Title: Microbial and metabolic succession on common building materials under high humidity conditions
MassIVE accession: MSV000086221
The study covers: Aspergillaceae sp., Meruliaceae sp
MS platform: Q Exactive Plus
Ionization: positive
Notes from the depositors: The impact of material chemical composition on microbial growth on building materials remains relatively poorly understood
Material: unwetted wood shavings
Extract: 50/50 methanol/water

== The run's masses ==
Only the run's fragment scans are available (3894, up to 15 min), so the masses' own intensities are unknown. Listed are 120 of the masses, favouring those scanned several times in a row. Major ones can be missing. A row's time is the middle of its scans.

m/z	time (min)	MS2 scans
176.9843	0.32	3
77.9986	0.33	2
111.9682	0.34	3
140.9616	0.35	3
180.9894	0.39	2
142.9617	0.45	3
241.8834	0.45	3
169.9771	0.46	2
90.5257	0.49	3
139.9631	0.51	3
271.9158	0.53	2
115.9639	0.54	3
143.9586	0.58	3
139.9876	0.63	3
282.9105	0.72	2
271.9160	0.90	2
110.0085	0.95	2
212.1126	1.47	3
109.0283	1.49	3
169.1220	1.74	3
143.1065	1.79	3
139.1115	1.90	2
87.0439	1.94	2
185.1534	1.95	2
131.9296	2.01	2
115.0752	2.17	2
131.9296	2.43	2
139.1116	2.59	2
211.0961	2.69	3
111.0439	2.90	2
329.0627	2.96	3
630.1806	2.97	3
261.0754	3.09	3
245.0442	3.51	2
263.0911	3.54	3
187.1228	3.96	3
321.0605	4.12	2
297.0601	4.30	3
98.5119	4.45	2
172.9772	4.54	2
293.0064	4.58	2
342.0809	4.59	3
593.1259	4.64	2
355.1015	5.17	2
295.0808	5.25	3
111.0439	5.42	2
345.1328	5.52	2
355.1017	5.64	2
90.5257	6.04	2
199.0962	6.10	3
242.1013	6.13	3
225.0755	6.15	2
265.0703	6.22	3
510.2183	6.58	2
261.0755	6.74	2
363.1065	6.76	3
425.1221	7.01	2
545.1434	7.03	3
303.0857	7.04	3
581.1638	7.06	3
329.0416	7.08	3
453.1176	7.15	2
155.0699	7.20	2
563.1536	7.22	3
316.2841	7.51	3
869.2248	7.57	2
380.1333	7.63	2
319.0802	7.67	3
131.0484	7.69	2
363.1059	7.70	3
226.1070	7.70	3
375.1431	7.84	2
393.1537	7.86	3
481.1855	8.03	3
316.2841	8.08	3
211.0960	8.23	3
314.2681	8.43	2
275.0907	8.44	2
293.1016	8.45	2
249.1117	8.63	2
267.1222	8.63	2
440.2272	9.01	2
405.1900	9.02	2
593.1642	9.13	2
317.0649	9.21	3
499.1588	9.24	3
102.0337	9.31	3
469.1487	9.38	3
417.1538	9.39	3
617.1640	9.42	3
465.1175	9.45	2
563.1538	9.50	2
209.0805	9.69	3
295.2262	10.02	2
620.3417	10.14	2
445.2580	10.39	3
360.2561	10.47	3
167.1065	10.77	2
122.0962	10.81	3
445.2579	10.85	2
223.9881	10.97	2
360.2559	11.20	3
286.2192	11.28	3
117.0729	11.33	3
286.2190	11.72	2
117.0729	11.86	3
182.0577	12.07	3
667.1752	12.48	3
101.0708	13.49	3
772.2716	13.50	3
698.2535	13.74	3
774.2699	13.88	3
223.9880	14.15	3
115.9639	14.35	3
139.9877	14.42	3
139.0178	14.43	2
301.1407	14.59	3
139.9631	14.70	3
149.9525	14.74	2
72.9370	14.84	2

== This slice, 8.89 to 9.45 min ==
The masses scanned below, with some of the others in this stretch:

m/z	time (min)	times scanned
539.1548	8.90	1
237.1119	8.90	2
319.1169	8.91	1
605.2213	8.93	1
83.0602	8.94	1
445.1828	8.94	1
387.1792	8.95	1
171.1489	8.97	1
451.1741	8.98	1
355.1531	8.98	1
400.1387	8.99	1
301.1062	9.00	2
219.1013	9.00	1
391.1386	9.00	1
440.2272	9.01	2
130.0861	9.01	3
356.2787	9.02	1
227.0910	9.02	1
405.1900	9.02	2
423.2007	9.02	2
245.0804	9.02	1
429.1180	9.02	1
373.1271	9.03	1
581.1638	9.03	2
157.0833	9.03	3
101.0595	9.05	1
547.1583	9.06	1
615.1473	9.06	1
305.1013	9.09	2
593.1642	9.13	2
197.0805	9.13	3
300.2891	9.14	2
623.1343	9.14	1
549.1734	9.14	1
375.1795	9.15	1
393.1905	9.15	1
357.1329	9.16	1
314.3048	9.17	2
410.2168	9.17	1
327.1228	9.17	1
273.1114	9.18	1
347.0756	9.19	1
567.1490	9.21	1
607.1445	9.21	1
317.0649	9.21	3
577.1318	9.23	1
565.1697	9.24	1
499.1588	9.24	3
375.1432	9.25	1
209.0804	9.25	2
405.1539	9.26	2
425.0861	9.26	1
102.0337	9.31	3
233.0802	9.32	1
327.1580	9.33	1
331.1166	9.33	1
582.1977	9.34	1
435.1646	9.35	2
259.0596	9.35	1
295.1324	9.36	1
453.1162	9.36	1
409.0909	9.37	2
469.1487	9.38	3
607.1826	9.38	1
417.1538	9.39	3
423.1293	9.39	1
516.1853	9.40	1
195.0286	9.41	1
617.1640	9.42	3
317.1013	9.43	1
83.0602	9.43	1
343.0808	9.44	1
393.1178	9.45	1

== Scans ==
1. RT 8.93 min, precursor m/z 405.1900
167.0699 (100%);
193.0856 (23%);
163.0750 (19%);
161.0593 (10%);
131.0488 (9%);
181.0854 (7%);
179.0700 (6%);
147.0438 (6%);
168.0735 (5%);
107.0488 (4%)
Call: Ion formula C22H29O7+; adduct and structure open.
Peak assignments: 107.0488 C7H7O+ | 131.0488 C9H7O+ | 147.0438 C9H7O2+ | 161.0593 C10H9O2+ | 163.0750 C10H11O2+ | 167.0699 C9H11O3+ | 179.0700 C10H11O3+ | 181.0854 C10H13O3+ | 193.0856 C11H13O3+

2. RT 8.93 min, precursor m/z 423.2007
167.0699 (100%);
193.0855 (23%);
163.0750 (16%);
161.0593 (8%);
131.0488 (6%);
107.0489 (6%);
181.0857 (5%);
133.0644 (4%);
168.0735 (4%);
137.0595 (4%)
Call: Tentatively 5,5'-Dimethoxysecoisolariciresinol, COc1cc(CC(CO)C(CO)Cc2cc(OC)c(O)c(OC)c2)cc(OC)c1O (C22H30O8, [M+H]+). Class: Dibenzylbutane lignans.
Peak assignments: 107.0489 C7H7O+ | 131.0488 C9H7O+ | 133.0644 C9H9O+ | 161.0593 C10H9O2+ | 163.0750 C10H11O2+ | 167.0699 C9H11O3+ | 181.0857 C10H13O3+ | 193.0855 C11H13O3+
Possible structures for C22H30O8 [M+H]+ (probability): 5,5'-Dimethoxysecoisolariciresinol, COc1cc(CC(CO)C(CO)Cc2cc(OC)c(O)c(OC)c2)cc(OC)c1O 56% | COc1cc(CC(O)C(O)CC(O)CCc2cc(OC)c(O)c(OC)c2)ccc1O 4% | none of these 40%

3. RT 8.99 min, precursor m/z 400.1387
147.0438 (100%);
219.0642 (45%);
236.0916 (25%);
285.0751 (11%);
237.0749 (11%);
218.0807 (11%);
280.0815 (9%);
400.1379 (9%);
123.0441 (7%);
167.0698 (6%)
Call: Tentative composition C21H22NO7+.
Peak assignments: 123.0441 C7H7O2+ | 147.0438 C9H7O2+ | 167.0698 C9H11O3+ | 218.0807 C12H12NO3+ (C9H10O4 lost) | 219.0642 C12H11O4+ (C9H11NO3 lost) | 236.0916 C12H14NO4+ (C9H8O3 lost) | 237.0749 C12H13O5+ (C9H9NO2 lost) | 280.0815 C13H14NO6+ (C8H8O lost) | 285.0751 C16H13O5+ (C5H9NO2 lost) | 400.1379 precursor

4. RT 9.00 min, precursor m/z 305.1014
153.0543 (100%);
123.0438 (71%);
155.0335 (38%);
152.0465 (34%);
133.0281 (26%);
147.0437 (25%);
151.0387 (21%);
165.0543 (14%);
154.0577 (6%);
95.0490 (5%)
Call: Ion formula C16H17O6+; adduct and structure open.
Peak assignments: 95.0490 C6H7O+ | 123.0438 C7H7O2+ (C9H10O4 lost) | 133.0281 C8H5O2+ (C8H12O4 lost) | 147.0437 C9H7O2+ (C7H10O4 lost) | 151.0387 C8H7O3+ (C8H10O3 lost) | 152.0465 C8H8O3+• | 153.0543 C8H9O3+ (C8H8O3 lost) | 155.0335 C7H7O4+ (C9H10O2 lost) | 165.0543 C9H9O3+ (C7H8O3 lost)

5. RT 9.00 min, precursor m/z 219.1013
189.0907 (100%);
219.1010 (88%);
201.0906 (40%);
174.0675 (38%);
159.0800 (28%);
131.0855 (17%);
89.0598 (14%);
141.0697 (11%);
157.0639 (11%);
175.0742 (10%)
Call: Ion formula C13H15O3+; adduct and structure open.
Peak assignments: 131.0855 C10H11+ (C3H4O3 lost) | 141.0697 C11H9+ (C2H6O3 lost) | 157.0639 C11H9O+ (C2H6O2 lost) | 159.0800 C11H11O+ (C2H4O2 lost) | 174.0675 C11H10O2+• | 175.0742 C11H11O2+ (C2H4O lost) | 189.0907 C12H13O2+ (CH2O lost) | 201.0906 C13H13O2+ (H2O lost) | 219.1010 precursor

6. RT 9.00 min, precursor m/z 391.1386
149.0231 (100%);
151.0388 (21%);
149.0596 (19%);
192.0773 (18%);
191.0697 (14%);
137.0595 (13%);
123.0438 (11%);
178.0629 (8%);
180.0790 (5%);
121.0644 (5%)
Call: Ion C20H23O8+, likely [M+H]+ of C20H22O8; structure open.
Peak assignments: 121.0644 C8H9O+ | 123.0438 C7H7O2+ | 137.0595 C8H9O2+ | 149.0231 C8H5O3+ | 149.0596 C9H9O2+ | 151.0388 C8H7O3+ | 191.0697 C11H11O3+ | 192.0773 C11H12O3+•

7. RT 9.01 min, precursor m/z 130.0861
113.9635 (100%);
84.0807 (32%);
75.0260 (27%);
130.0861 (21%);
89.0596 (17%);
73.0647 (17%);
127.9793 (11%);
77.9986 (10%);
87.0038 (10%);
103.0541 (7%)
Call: Ion C6H12NO2+, likely [M+H]+ of C6H11NO2; structure open. Some main peaks are unassigned, so the spectrum may be mixed.

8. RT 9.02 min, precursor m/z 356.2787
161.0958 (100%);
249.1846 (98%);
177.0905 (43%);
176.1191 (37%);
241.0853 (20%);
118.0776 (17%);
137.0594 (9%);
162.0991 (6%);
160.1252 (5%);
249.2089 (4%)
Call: Tentatively 1,4-bis(2-tert-butylperoxypropan-2-yl)benzene, CC(C)(C)OOC(C)(C)c1ccc(C(C)(C)OOC(C)(C)C)cc1 (C20H34O4, [M+NH4]+).
Peak assignments: 118.0776 C9H10+• | 137.0594 C8H9O2+ | 161.0958 C11H13O+ | 176.1191 C12H16O+• | 177.0905 C11H13O2+
Possible structures for C20H34O4 [M+NH4]+ (probability): 1,4-bis(2-tert-butylperoxypropan-2-yl)benzene, CC(C)(C)OOC(C)(C)c1ccc(C(C)(C)OOC(C)(C)C)cc1 56% | none of these 44%

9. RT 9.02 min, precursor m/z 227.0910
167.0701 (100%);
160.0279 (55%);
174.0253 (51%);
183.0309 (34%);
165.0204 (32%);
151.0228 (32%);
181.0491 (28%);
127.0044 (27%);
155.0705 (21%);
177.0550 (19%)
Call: Ion formula C11H15O5+; adduct and structure open. Some main peaks are unassigned, so the spectrum may be mixed.

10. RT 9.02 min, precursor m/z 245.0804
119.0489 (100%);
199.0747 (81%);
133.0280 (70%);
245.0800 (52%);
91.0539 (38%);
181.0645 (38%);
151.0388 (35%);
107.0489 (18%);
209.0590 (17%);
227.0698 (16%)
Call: Ion formula C14H13O4+; adduct and structure open. Class: Stilbenes.
Peak assignments: 91.0539 C7H7+ (C7H6O4 lost) | 107.0489 C7H7O+ (C7H6O3 lost) | 119.0489 C8H7O+ (C6H6O3 lost) | 133.0280 C8H5O2+ (C6H8O2 lost) | 151.0388 C8H7O3+ (C6H6O lost) | 181.0645 C13H9O+ (CH2O2 + H2O lost) | 199.0747 C13H11O2+ (CH2O2 lost) | 209.0590 C14H9O2+ (2 H2O lost) | 227.0698 C14H11O3+ (H2O lost) | 245.0800 precursor

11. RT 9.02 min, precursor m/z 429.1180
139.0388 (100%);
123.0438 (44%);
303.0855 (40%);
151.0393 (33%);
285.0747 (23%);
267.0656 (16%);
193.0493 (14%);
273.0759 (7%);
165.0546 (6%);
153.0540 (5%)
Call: Ion C22H21O9+, likely [M+H]+ of C22H20O9; structure open.
Peak assignments: 123.0438 C7H7O2+ | 139.0388 C7H7O3+ | 151.0393 C8H7O3+ | 153.0540 C8H9O3+ | 165.0546 C9H9O3+ | 193.0493 C10H9O4+ | 267.0656 C16H11O4+ (C6H10O5 lost) | 273.0759 C15H13O5+ (C7H8O4 lost) | 285.0747 C16H13O5+ (C6H8O4 lost) | 303.0855 C16H15O6+ (C6H6O3 lost)
Possible structures for C22H20O9 [M+H]+ (probability): Oc1cc(O)c(Cc2c(O)cc(O)c3c2OC(c2ccc(O)c(O)c2)C(O)C3)c(O)c1 24% | Catechin 3-O-(1-hydroxy-6-oxo-2-cyclohexene-1-carboxylate), O=C1CCC=CC1(O)C(=O)OC1Cc2c(O)cc(O)cc2OC1c1ccc(O)c(O)c1 7% | none of these 69%

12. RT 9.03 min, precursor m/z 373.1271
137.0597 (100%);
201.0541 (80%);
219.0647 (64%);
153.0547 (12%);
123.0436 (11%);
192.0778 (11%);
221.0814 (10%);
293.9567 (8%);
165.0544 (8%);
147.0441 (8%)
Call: Tentative composition C20H21O7+. This scan alone may not settle the call.
Peak assignments: 123.0436 C7H7O2+ | 137.0597 C8H9O2+ | 147.0441 C9H7O2+ | 153.0547 C8H9O3+ | 165.0544 C9H9O3+ | 192.0778 C11H12O3+• | 201.0541 C12H9O3+ (C8H12O4 lost) | 219.0647 C12H11O4+ (C8H10O3 lost) | 221.0814 C12H13O4+ (C8H8O3 lost)

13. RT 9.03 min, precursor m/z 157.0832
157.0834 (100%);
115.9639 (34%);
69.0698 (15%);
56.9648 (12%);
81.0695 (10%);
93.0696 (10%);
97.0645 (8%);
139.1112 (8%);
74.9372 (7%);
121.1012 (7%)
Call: Tentative composition C6H14NaO3+. This scan alone may not settle the call.

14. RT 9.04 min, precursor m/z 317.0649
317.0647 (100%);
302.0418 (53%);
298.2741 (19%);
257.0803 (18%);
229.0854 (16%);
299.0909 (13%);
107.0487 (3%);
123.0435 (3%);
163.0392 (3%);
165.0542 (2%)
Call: Ion formula C16H13O7+; adduct and structure open.
Peak assignments: 107.0487 C7H7O+ | 123.0435 C7H7O2+ (C9H6O5 lost) | 163.0392 C9H7O3+ (C7H6O4 lost) | 165.0542 C9H9O3+ (C7H4O4 lost) | 229.0854 C14H13O3+ (C2O4 lost) | 302.0418 C15H10O7+• | 317.0647 precursor

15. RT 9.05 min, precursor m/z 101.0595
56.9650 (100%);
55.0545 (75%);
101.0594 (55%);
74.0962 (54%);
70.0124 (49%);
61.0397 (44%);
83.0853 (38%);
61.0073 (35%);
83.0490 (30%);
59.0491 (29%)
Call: Ion formula C5H9O2+; adduct and structure open. Possibly formed in the source. Some main peaks are unassigned, so the spectrum may be mixed.

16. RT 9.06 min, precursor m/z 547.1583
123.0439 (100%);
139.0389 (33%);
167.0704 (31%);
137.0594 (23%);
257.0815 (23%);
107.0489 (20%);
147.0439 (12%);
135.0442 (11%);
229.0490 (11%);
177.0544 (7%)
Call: Ion C30H27O10+, likely [M+H]+ of C30H26O10; structure open. Class: Flavonoids.
Peak assignments: 107.0489 C7H7O+ | 123.0439 C7H7O2+ | 135.0442 C8H7O2+ | 137.0594 C8H9O2+ | 139.0389 C7H7O3+ | 147.0439 C9H7O2+ | 167.0704 C9H11O3+ | 177.0544 C10H9O3+ | 229.0490 C13H9O4+ | 257.0815 C15H13O4+
Possible structures for C30H26O10 [M+H]+ (probability): Guibourtinidol-(4alpha->6)-catechin, Oc1ccc(C2Oc3cc(O)ccc3C(c3c(O)cc4c(c3O)CC(O)C(c3ccc(O)c(O)c3)O4)C2O)cc1 14% | Oc1ccc2c(c1)OC(c1ccc(O)c(O)c1)CC2c1c(O)cc(O)c2c1OC(c1ccc(O)c(O)c1)C(O)C2 11% | Oc1ccc(C2Oc3cc(O)ccc3C(c3c(O)cc(O)c4c3OC(c3ccc(O)c(O)c3)C(O)C4)C2O)cc1 7% | Oc1cccc(C2Oc3ccc(C4c5c(O)cc(O)cc5OC(c5ccc(O)c(O)c5)C4O)c(O)c3CC2O)c1 5% | Oc1ccc(C2Oc3c4c(cc(O)c3C(c3ccc(O)cc3O)C2O)OC(c2ccc(O)c(O)c2)C(O)C4)cc1 4% | none of these 59%

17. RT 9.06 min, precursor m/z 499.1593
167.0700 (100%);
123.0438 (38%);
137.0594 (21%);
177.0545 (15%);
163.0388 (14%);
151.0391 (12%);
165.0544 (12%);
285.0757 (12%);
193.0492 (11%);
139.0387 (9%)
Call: Ion C26H27O10+, likely [M+H]+ of C26H26O10; structure open. Class: Flavonoids.
Peak assignments: 123.0438 C7H7O2+ | 137.0594 C8H9O2+ | 139.0387 C7H7O3+ | 151.0391 C8H7O3+ | 163.0388 C9H7O3+ | 165.0544 C9H9O3+ | 167.0700 C9H11O3+ | 177.0545 C10H9O3+ | 193.0492 C10H9O4+ | 285.0757 C16H13O5+
Possible structures for C26H26O10 [M+H]+ (probability): COc1cc(C2Oc3cc4c(c(O)c3CC2O)CC(O)C(c2ccc(O)c(O)c2)O4)cc(OC)c1O (in silico) 4% | Phylloflavan, O=C(CC(O)CCc1ccc(O)c(O)c1)OC1Cc2c(O)cc(O)cc2OC1c1ccc(O)c(O)c1 4% | COc1cc(C2Oc3cc(O)c4c(c3CC2O)OC(c2ccc(O)c(O)c2)C(O)C4)cc(OC)c1O (in silico) 3% | none of these 89%

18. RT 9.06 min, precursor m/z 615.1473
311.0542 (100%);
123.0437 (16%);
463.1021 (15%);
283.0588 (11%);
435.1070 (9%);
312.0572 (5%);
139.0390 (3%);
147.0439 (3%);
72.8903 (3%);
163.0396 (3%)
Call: Tentative composition C31H28NaO12+. Another ion of the same compound would help confirm this.
Peak assignments: 123.0437 C7H7O2+ | 283.0588 C16H11O5+ | 311.0542 C17H11O6+ | 435.1070 C24H19O8+ (C7H9NaO4 lost) | 463.1021 C25H19O9+ (C6H9NaO3 lost)

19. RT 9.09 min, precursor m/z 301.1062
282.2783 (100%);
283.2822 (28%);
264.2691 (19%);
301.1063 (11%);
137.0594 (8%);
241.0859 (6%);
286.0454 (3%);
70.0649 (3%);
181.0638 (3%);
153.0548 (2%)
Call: Ion formula C17H17O5+; adduct and structure open. This scan alone may not settle the call.

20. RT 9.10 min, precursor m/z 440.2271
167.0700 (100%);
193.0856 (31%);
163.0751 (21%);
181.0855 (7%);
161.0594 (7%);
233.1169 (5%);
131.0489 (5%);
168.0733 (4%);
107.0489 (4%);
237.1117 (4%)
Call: Appears at about the same time as scan 2, and together they fit one molecule, C22H30O8, as [M+H]+ there and [M+NH4]+ here. Tentatively 5,5'-Dimethoxysecoisolariciresinol, COc1cc(CC(CO)C(CO)Cc2cc(OC)c(O)c(OC)c2)cc(OC)c1O (C22H30O8, [M+NH4]+). Class: Dibenzylbutane lignans.
Peak assignments: 131.0489 C9H7O+ | 161.0594 C10H9O2+ | 163.0751 C10H11O2+ | 167.0700 C9H11O3+ | 181.0855 C10H13O3+ | 193.0856 C11H13O3+ | 233.1169 C14H17O3+
Possible structures for C22H30O8 [M+NH4]+ (probability): 5,5'-Dimethoxysecoisolariciresinol, COc1cc(CC(CO)C(CO)Cc2cc(OC)c(O)c(OC)c2)cc(OC)c1O 54% | none of these 46%

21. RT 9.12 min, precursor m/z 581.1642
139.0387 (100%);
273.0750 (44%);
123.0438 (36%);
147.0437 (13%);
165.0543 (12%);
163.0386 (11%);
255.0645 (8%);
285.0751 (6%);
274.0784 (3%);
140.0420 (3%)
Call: Ion formula C30H29O12+; adduct and structure open. Class: Flavonoids.
Peak assignments: 123.0438 C7H7O2+ | 139.0387 C7H7O3+ | 147.0437 C9H7O2+ | 163.0386 C9H7O3+ | 165.0543 C9H9O3+ | 255.0645 C15H11O4+ | 273.0750 C15H13O5+ | 285.0751 C16H13O5+

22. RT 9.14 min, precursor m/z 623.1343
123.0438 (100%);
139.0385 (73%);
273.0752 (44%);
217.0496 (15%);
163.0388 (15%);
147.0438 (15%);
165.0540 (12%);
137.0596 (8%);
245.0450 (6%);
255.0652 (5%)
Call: By mass alone: 139.0385 C7H7O3+, 123.0438 C7H7O2+. Formula candidates: C26H27N2O16+, score 0.27.

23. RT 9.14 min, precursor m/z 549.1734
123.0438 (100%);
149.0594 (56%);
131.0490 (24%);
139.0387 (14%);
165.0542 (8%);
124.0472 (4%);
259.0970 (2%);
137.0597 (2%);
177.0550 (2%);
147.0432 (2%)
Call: By mass alone: 139.0387 C7H7O3+, 123.0438 C7H7O2+. Formula candidates: C30H29O10+, score 0.36.

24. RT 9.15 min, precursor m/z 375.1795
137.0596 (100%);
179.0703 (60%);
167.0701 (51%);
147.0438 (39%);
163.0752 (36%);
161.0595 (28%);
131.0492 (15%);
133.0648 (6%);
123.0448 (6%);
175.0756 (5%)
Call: Ion formula C21H27O6+; adduct and structure open.
Peak assignments: 123.0448 C7H7O2+ | 131.0492 C9H7O+ | 133.0648 C9H9O+ | 137.0596 C8H9O2+ | 147.0438 C9H7O2+ | 161.0595 C10H9O2+ | 163.0752 C10H11O2+ | 167.0701 C9H11O3+ | 175.0756 C11H11O2+ | 179.0703 C10H11O3+ (C11H16O3 lost)

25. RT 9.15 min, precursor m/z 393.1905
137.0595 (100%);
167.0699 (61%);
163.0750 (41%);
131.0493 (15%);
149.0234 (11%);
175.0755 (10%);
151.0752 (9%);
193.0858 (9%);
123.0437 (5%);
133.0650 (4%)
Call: Ion C21H29O7+, likely [M+H]+ of C21H28O7; structure open. Class: Dibenzylbutane lignans.
Peak assignments: 123.0437 C7H7O2+ | 131.0493 C9H7O+ | 133.0650 C9H9O+ | 137.0595 C8H9O2+ | 149.0234 C8H5O3+ | 151.0752 C9H11O2+ | 163.0750 C10H11O2+ | 167.0699 C9H11O3+ | 175.0755 C11H11O2+ | 193.0858 C11H13O3+
Possible structures for C21H28O7 [M+H]+ (probability): COc1cc(CC(CO)C(CO)Cc2cc(OC)c(O)c(OC)c2)ccc1O 44% | none of these 56%

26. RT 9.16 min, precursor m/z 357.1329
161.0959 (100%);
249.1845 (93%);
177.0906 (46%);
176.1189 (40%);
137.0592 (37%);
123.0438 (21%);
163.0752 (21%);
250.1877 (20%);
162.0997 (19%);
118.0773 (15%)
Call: Ion formula C20H21O6+; adduct and structure open. Possibly formed in the source.
Peak assignments: 118.0773 C9H10+• | 123.0438 C7H7O2+ | 137.0592 C8H9O2+ | 161.0959 C11H13O+ (C9H8O5 lost) | 163.0752 C10H11O2+ (C10H10O4 lost) | 176.1189 C12H16O+• | 177.0906 C11H13O2+ (C9H8O4 lost)

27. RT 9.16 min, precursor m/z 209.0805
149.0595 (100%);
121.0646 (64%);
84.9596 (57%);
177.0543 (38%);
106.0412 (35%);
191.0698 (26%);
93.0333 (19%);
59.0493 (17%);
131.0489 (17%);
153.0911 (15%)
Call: Ion formula C11H13O4+; adduct and structure open.
Peak assignments: 59.0493 C3H7O+ (C8H6O3 lost) | 93.0333 C6H5O+ (C5H8O3 lost) | 106.0412 C7H6O+• | 121.0646 C8H9O+ (C3H4O3 lost) | 131.0489 C9H7O+ (C2H6O3 lost) | 149.0595 C9H9O2+ (C2H4O2 lost) | 153.0911 C9H13O2+ (C2O2 lost) | 177.0543 C10H9O3+ (CH4O lost) | 191.0698 C11H11O3+ (H2O lost)
Possible structures for C11H12O4 [M+H]+ (probability): Sinapaldehyde, COc1cc(C=CC=O)cc(OC)c1O 19% | Methyl ferulate, COC(=O)C=Cc1ccc(O)c(OC)c1 6% | none of these 75%

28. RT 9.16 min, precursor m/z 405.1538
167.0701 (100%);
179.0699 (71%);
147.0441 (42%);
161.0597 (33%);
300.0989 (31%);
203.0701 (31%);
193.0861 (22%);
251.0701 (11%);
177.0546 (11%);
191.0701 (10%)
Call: Ion C21H25O8+, likely [M+H]+ of C21H24O8; structure open.
Peak assignments: 147.0441 C9H7O2+ | 161.0597 C10H9O2+ | 167.0701 C9H11O3+ | 177.0546 C10H9O3+ | 179.0699 C10H11O3+ | 191.0701 C11H11O3+ | 193.0861 C11H13O3+ | 203.0701 C12H11O3+ | 300.0989 C17H16O5+•
Possible structures for C21H24O8 [M+H]+ (probability): Nitidanin, COc1cc(C2Oc3cc(C=CCO)cc(OC)c3OC2CO)cc(OC)c1O 12% | COc1cc(C=CC=O)ccc1OC(CO)C(O)c1cc(OC)c(O)c(OC)c1 4% | none of these 84%

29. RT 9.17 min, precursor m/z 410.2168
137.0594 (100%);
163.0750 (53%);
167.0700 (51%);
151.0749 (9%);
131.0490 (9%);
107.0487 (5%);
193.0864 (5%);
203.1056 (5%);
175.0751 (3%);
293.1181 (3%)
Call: Elutes with scan 25, and the two masses fit one molecule, C21H28O7, as [M+H]+ there and [M+NH4]+ here. The ion is then C21H32NO7+.
Peak assignments: 107.0487 C7H7O+ | 131.0490 C9H7O+ | 137.0594 C8H9O2+ | 151.0749 C9H11O2+ | 163.0750 C10H11O2+ | 167.0700 C9H11O3+ | 193.0864 C11H13O3+ | 203.1056 C13H15O2+
Possible structures for C21H28O7 [M+NH4]+ (probability): COc1cc(CC(CO)C(CO)Cc2cc(OC)c(O)c(OC)c2)ccc1O 43% | none of these 57%

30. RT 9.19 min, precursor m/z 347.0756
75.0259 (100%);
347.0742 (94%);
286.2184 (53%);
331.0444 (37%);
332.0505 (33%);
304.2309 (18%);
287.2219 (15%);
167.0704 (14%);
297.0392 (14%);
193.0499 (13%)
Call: Tentative composition C17H15O8+.

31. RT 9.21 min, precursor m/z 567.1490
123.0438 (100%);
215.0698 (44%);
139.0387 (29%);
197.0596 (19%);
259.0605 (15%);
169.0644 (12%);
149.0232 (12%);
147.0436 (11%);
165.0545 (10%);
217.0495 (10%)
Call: Tentative composition C29H27O12+.
Peak assignments: 123.0438 C7H7O2+ | 139.0387 C7H7O3+ | 147.0436 C9H7O2+ | 149.0232 C8H5O3+ | 165.0545 C9H9O3+ | 169.0644 C12H9O+ | 197.0596 C13H9O2+ | 215.0698 C13H11O3+ | 217.0495 C12H9O4+ | 259.0605 C14H11O5+

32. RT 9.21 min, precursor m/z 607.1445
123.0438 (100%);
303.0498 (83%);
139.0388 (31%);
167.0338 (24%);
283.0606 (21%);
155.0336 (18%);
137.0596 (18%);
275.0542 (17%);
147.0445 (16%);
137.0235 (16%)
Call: Tentative composition C31H27O13+.
Peak assignments: 123.0438 C7H7O2+ | 137.0235 C7H5O3+ | 137.0596 C8H9O2+ | 139.0388 C7H7O3+ | 147.0445 C9H7O2+ | 155.0336 C7H7O4+ | 167.0338 C8H7O4+ | 275.0542 C14H11O6+ | 283.0606 C16H11O5+ | 303.0498 C15H11O7+

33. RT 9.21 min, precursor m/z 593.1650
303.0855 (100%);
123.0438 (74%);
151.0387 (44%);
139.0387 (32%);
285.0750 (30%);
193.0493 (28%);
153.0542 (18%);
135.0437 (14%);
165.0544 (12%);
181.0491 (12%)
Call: Ion formula C31H29O12+; adduct and structure open. Class: Flavonoids.
Peak assignments: 123.0438 C7H7O2+ | 135.0437 C8H7O2+ | 139.0387 C7H7O3+ | 151.0387 C8H7O3+ | 153.0542 C8H9O3+ | 165.0544 C9H9O3+ | 181.0491 C9H9O4+ | 193.0493 C10H9O4+ | 285.0750 C16H13O5+ | 303.0855 C16H15O6+

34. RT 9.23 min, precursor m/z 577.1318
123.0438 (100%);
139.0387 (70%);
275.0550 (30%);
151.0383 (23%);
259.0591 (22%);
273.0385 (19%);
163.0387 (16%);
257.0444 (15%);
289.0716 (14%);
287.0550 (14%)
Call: Tentative composition C30H25O12+.
Peak assignments: 123.0438 C7H7O2+ | 139.0387 C7H7O3+ | 151.0383 C8H7O3+ | 163.0387 C9H7O3+ | 257.0444 C14H9O5+ | 259.0591 C14H11O5+ | 273.0385 C14H9O6+ | 275.0550 C14H11O6+ | 287.0550 C15H11O6+

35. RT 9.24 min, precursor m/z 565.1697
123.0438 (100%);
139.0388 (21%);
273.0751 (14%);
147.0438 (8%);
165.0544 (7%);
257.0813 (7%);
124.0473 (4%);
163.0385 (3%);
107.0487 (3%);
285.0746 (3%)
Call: Tentative composition C30H29O11+.
Peak assignments: 123.0438 C7H7O2+ | 139.0388 C7H7O3+ | 147.0438 C9H7O2+ | 165.0544 C9H9O3+ | 257.0813 C15H13O4+ | 273.0751 C15H13O5+

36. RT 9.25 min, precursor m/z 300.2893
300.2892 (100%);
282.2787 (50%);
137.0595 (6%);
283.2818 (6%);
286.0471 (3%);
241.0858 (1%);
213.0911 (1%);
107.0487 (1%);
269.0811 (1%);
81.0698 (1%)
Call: Ion C18H38NO2+, likely [M+H]+ of C18H37NO2; structure open.
Peak assignments: 282.2787 C18H36NO+ (H2O lost) | 300.2892 precursor
Possible structures for C18H37NO2 [M+H]+ (probability): 3-dehydro-sphinganine, CCCCCCCCCCCCCCCC(=O)C(N)CO 15% | none of these 85%

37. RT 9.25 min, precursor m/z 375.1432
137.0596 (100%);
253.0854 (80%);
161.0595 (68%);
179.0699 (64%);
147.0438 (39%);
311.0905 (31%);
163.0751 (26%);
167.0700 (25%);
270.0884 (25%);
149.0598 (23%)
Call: Ion formula C20H23O7+; adduct and structure open.
Peak assignments: 137.0596 C8H9O2+ | 147.0438 C9H7O2+ | 149.0598 C9H9O2+ | 161.0595 C10H9O2+ | 163.0751 C10H11O2+ | 167.0700 C9H11O3+ | 179.0699 C10H11O3+ (C10H12O4 lost) | 253.0854 C16H13O3+ (C4H10O4 lost) | 270.0884 C16H14O4+• | 311.0905 C18H15O5+

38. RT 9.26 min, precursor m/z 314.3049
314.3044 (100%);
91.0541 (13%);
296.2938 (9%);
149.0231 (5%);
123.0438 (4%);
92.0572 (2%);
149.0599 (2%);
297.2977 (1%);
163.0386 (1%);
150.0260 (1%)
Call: Ion C19H40NO2+, likely [M+H]+ of C19H39NO2; structure open.
Peak assignments: 91.0541 C7H7+ | 296.2938 C19H38NO+ (H2O lost) | 314.3044 precursor
Possible structures for C19H39NO2 [M+H]+ (probability): 3-hydroxytetradecanoyl amylamine, CCCCCCCCCCCC(O)CC(=O)NCCCCC 8% | Heptadecanoyl Ethanolamide, CCCCCCCCCCCCCCCCC(=O)NCCO 3% | none of these 89%

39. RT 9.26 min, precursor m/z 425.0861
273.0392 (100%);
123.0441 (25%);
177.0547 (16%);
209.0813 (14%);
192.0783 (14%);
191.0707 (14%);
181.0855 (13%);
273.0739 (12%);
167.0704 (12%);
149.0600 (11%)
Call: Ion C22H17O9+, likely [M+H]+ of C22H16O9; structure open.
Peak assignments: 123.0441 C7H7O2+ | 149.0600 C9H9O2+ | 177.0547 C10H9O3+ | 191.0707 C11H11O3+ | 273.0392 C14H9O6+ (C8H8O3 lost)
Possible structures for C22H16O9 [M+H]+ (probability): O=c1oc2cc(O)c3c(c2c2cc(O)c(O)cc12)OC(c1ccc(O)c(O)c1)C(O)C3 39% | none of these 61%

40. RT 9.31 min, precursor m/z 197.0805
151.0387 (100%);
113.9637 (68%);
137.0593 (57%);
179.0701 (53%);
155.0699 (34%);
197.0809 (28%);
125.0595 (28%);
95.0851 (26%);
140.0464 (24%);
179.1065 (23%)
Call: Ion formula C10H13O4+; adduct and structure open. Possibly formed in the source.
Peak assignments: 95.0851 C7H11+ (C3H2O4 lost) | 125.0595 C7H9O2+ (C3H4O2 lost) | 137.0593 C8H9O2+ (C2H4O2 lost) | 140.0464 C7H8O3+• | 151.0387 C8H7O3+ (C2H6O lost) | 155.0699 C8H11O3+ (C2H2O lost) | 179.0701 C10H11O3+ (H2O lost) | 197.0809 precursor

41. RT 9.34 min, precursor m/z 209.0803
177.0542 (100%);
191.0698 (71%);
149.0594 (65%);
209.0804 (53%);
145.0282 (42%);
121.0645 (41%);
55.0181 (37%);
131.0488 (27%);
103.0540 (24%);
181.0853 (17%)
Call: Putatively Sinapaldehyde (C11H12O4, [M+H]+): COc1cc(C=CC=O)cc(OC)c1O. (Benzenoids / Phenols).
Peak assignments: 55.0181 C3H3O+ (C8H10O3 lost) | 103.0540 C8H7+ (C3H6O4 lost) | 121.0645 C8H9O+ (C3H4O3 lost) | 131.0488 C9H7O+ (C2H6O3 lost) | 145.0282 C9H5O2+ | 149.0594 C9H9O2+ (C2H4O2 lost) | 177.0542 C10H9O3+ feruloyl acylium | 191.0698 C11H11O3+ (H2O lost) | 209.0804 precursor

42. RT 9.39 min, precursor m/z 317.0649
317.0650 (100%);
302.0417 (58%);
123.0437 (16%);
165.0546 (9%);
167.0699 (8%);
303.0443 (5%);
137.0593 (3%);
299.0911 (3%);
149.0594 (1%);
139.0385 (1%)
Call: Ion formula C16H13O7+; adduct and structure open. Class: Flavonoids.
Peak assignments: 123.0437 C7H7O2+ (C9H6O5 lost) | 137.0593 C8H9O2+ (C8H4O5 lost) | 165.0546 C9H9O3+ (C7H4O4 lost) | 302.0417 C15H10O7+• | 317.0650 precursor

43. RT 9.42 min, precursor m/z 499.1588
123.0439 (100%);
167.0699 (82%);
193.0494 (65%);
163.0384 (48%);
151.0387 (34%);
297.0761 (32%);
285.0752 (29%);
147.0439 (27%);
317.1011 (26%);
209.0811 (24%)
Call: Ion formula C26H27O10+; adduct and structure open. Class: Flavonoids.
Peak assignments: 123.0439 C7H7O2+ | 147.0439 C9H7O2+ | 151.0387 C8H7O3+ | 163.0384 C9H7O3+ | 167.0699 C9H11O3+ | 193.0494 C10H9O4+ | 209.0811 C11H13O4+ | 285.0752 C16H13O5+ | 297.0761 C17H13O5+ | 317.1011 C17H17O6+ (C9H10O4 lost)

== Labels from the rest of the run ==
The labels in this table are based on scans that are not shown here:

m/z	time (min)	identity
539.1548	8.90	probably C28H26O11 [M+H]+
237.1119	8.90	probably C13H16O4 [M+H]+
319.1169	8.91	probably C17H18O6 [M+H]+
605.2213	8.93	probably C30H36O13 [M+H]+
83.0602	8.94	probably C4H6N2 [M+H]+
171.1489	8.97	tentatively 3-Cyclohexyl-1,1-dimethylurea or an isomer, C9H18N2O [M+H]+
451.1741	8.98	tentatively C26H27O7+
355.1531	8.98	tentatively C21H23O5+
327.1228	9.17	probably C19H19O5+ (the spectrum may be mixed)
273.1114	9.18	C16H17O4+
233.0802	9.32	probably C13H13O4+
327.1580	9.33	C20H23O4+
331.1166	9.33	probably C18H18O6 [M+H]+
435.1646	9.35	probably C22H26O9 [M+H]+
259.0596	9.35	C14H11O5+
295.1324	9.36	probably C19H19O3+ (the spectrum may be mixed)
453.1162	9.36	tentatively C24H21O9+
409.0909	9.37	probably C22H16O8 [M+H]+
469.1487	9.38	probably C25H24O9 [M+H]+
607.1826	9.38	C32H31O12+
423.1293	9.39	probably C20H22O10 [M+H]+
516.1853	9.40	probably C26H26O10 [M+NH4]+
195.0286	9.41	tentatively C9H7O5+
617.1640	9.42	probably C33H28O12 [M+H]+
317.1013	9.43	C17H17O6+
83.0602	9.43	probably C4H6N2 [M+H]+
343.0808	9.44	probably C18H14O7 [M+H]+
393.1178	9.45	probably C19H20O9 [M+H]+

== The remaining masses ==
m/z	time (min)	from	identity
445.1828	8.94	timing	probably [M+Na]+ of the molecule that gives 423.2007 (tentatively 5,5'-Dimethoxysecoisolariciresinol)
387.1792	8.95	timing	probably [M+H-2H2O]+ of the molecule that gives 423.2007 (tentatively 5,5'-Dimethoxysecoisolariciresinol)
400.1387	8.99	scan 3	tentatively C21H22NO7+
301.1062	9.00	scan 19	probably C17H17O5+
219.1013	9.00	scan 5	C13H15O3+
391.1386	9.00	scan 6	probably C20H22O8 [M+H]+
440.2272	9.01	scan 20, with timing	probably [M+NH4]+ of the molecule that gives 423.2007 (tentatively 5,5'-Dimethoxysecoisolariciresinol)
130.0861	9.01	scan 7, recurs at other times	probably C6H11NO2 [M+H]+ (the spectrum may be mixed) (perhaps background, or a peak's tail)
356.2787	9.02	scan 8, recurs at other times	tentatively 1,4-bis(2-tert-butylperoxypropan-2-yl)benzene, C20H34O4 [M+NH4]+, usually a lab contaminant (perhaps background, or a peak's tail)
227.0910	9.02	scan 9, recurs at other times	probably C11H15O5+ (the spectrum may be mixed) (perhaps background, or a peak's tail)
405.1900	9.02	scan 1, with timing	probably [M+H-H2O]+ of the molecule that gives 423.2007 (tentatively 5,5'-Dimethoxysecoisolariciresinol)
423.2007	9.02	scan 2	tentatively 5,5'-Dimethoxysecoisolariciresinol, C22H30O8 [M+H]+
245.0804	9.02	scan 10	C14H13O4+
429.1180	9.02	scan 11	probably C22H20O9 [M+H]+
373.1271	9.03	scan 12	tentatively C20H21O7+
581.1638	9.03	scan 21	C30H29O12+
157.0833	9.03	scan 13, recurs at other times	tentatively C6H14NaO3+ (perhaps background, or a peak's tail)
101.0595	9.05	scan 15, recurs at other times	probably C5H9O2+ (the spectrum may be mixed) (perhaps background, or a peak's tail)
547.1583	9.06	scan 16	probably C30H26O10 [M+H]+
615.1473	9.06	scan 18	tentatively C31H28NaO12+
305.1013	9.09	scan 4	C16H17O6+
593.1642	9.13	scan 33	C31H29O12+
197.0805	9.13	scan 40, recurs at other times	C10H13O4+ (perhaps background, or a peak's tail)
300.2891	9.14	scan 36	probably C18H37NO2 [M+H]+
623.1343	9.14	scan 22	unknown
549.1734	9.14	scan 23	unknown
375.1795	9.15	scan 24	C21H27O6+
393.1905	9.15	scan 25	probably C21H28O7 [M+H]+
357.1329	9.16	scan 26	C20H21O6+
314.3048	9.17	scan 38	probably C19H39NO2 [M+H]+
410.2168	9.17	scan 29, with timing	probably [M+NH4]+ of the molecule that gives 393.1905 (C21H28O7)
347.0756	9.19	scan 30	tentatively C17H15O8+
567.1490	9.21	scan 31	tentatively C29H27O12+
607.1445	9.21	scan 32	tentatively C31H27O13+
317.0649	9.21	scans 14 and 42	C16H13O7+
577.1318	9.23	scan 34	tentatively C30H25O12+
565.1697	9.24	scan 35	tentatively C30H29O11+
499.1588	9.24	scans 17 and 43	probably C26H26O10 [M+H]+
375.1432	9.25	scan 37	C20H23O7+
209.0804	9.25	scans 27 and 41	putatively Sinapaldehyde, C11H12O4 [M+H]+
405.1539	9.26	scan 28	probably C21H24O8 [M+H]+
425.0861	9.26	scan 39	probably C22H16O9 [M+H]+
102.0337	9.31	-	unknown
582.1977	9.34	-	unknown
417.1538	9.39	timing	probably [M+H-H2O]+ of the molecule that gives 435.1646 (C22H26O9)

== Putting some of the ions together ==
- At 9.02 min, 5 masses probably come from one molecule, tentatively 5,5'-Dimethoxysecoisolariciresinol (C22H30O8): 423.2007 [M+H]+, 445.1828 [M+Na]+, 440.2272 [M+NH4]+, 405.1900 [M+H-H2O]+ and 387.1792 [M+H-2H2O]+.
- At 9.15 min, 2 masses probably come from one molecule, C21H28O7: 393.1905 [M+H]+ and 410.2168 [M+NH4]+.
- At 9.35 min, 2 masses probably come from one molecule, C22H26O9: 435.1646 [M+H]+ and 417.1538 [M+H-H2O]+.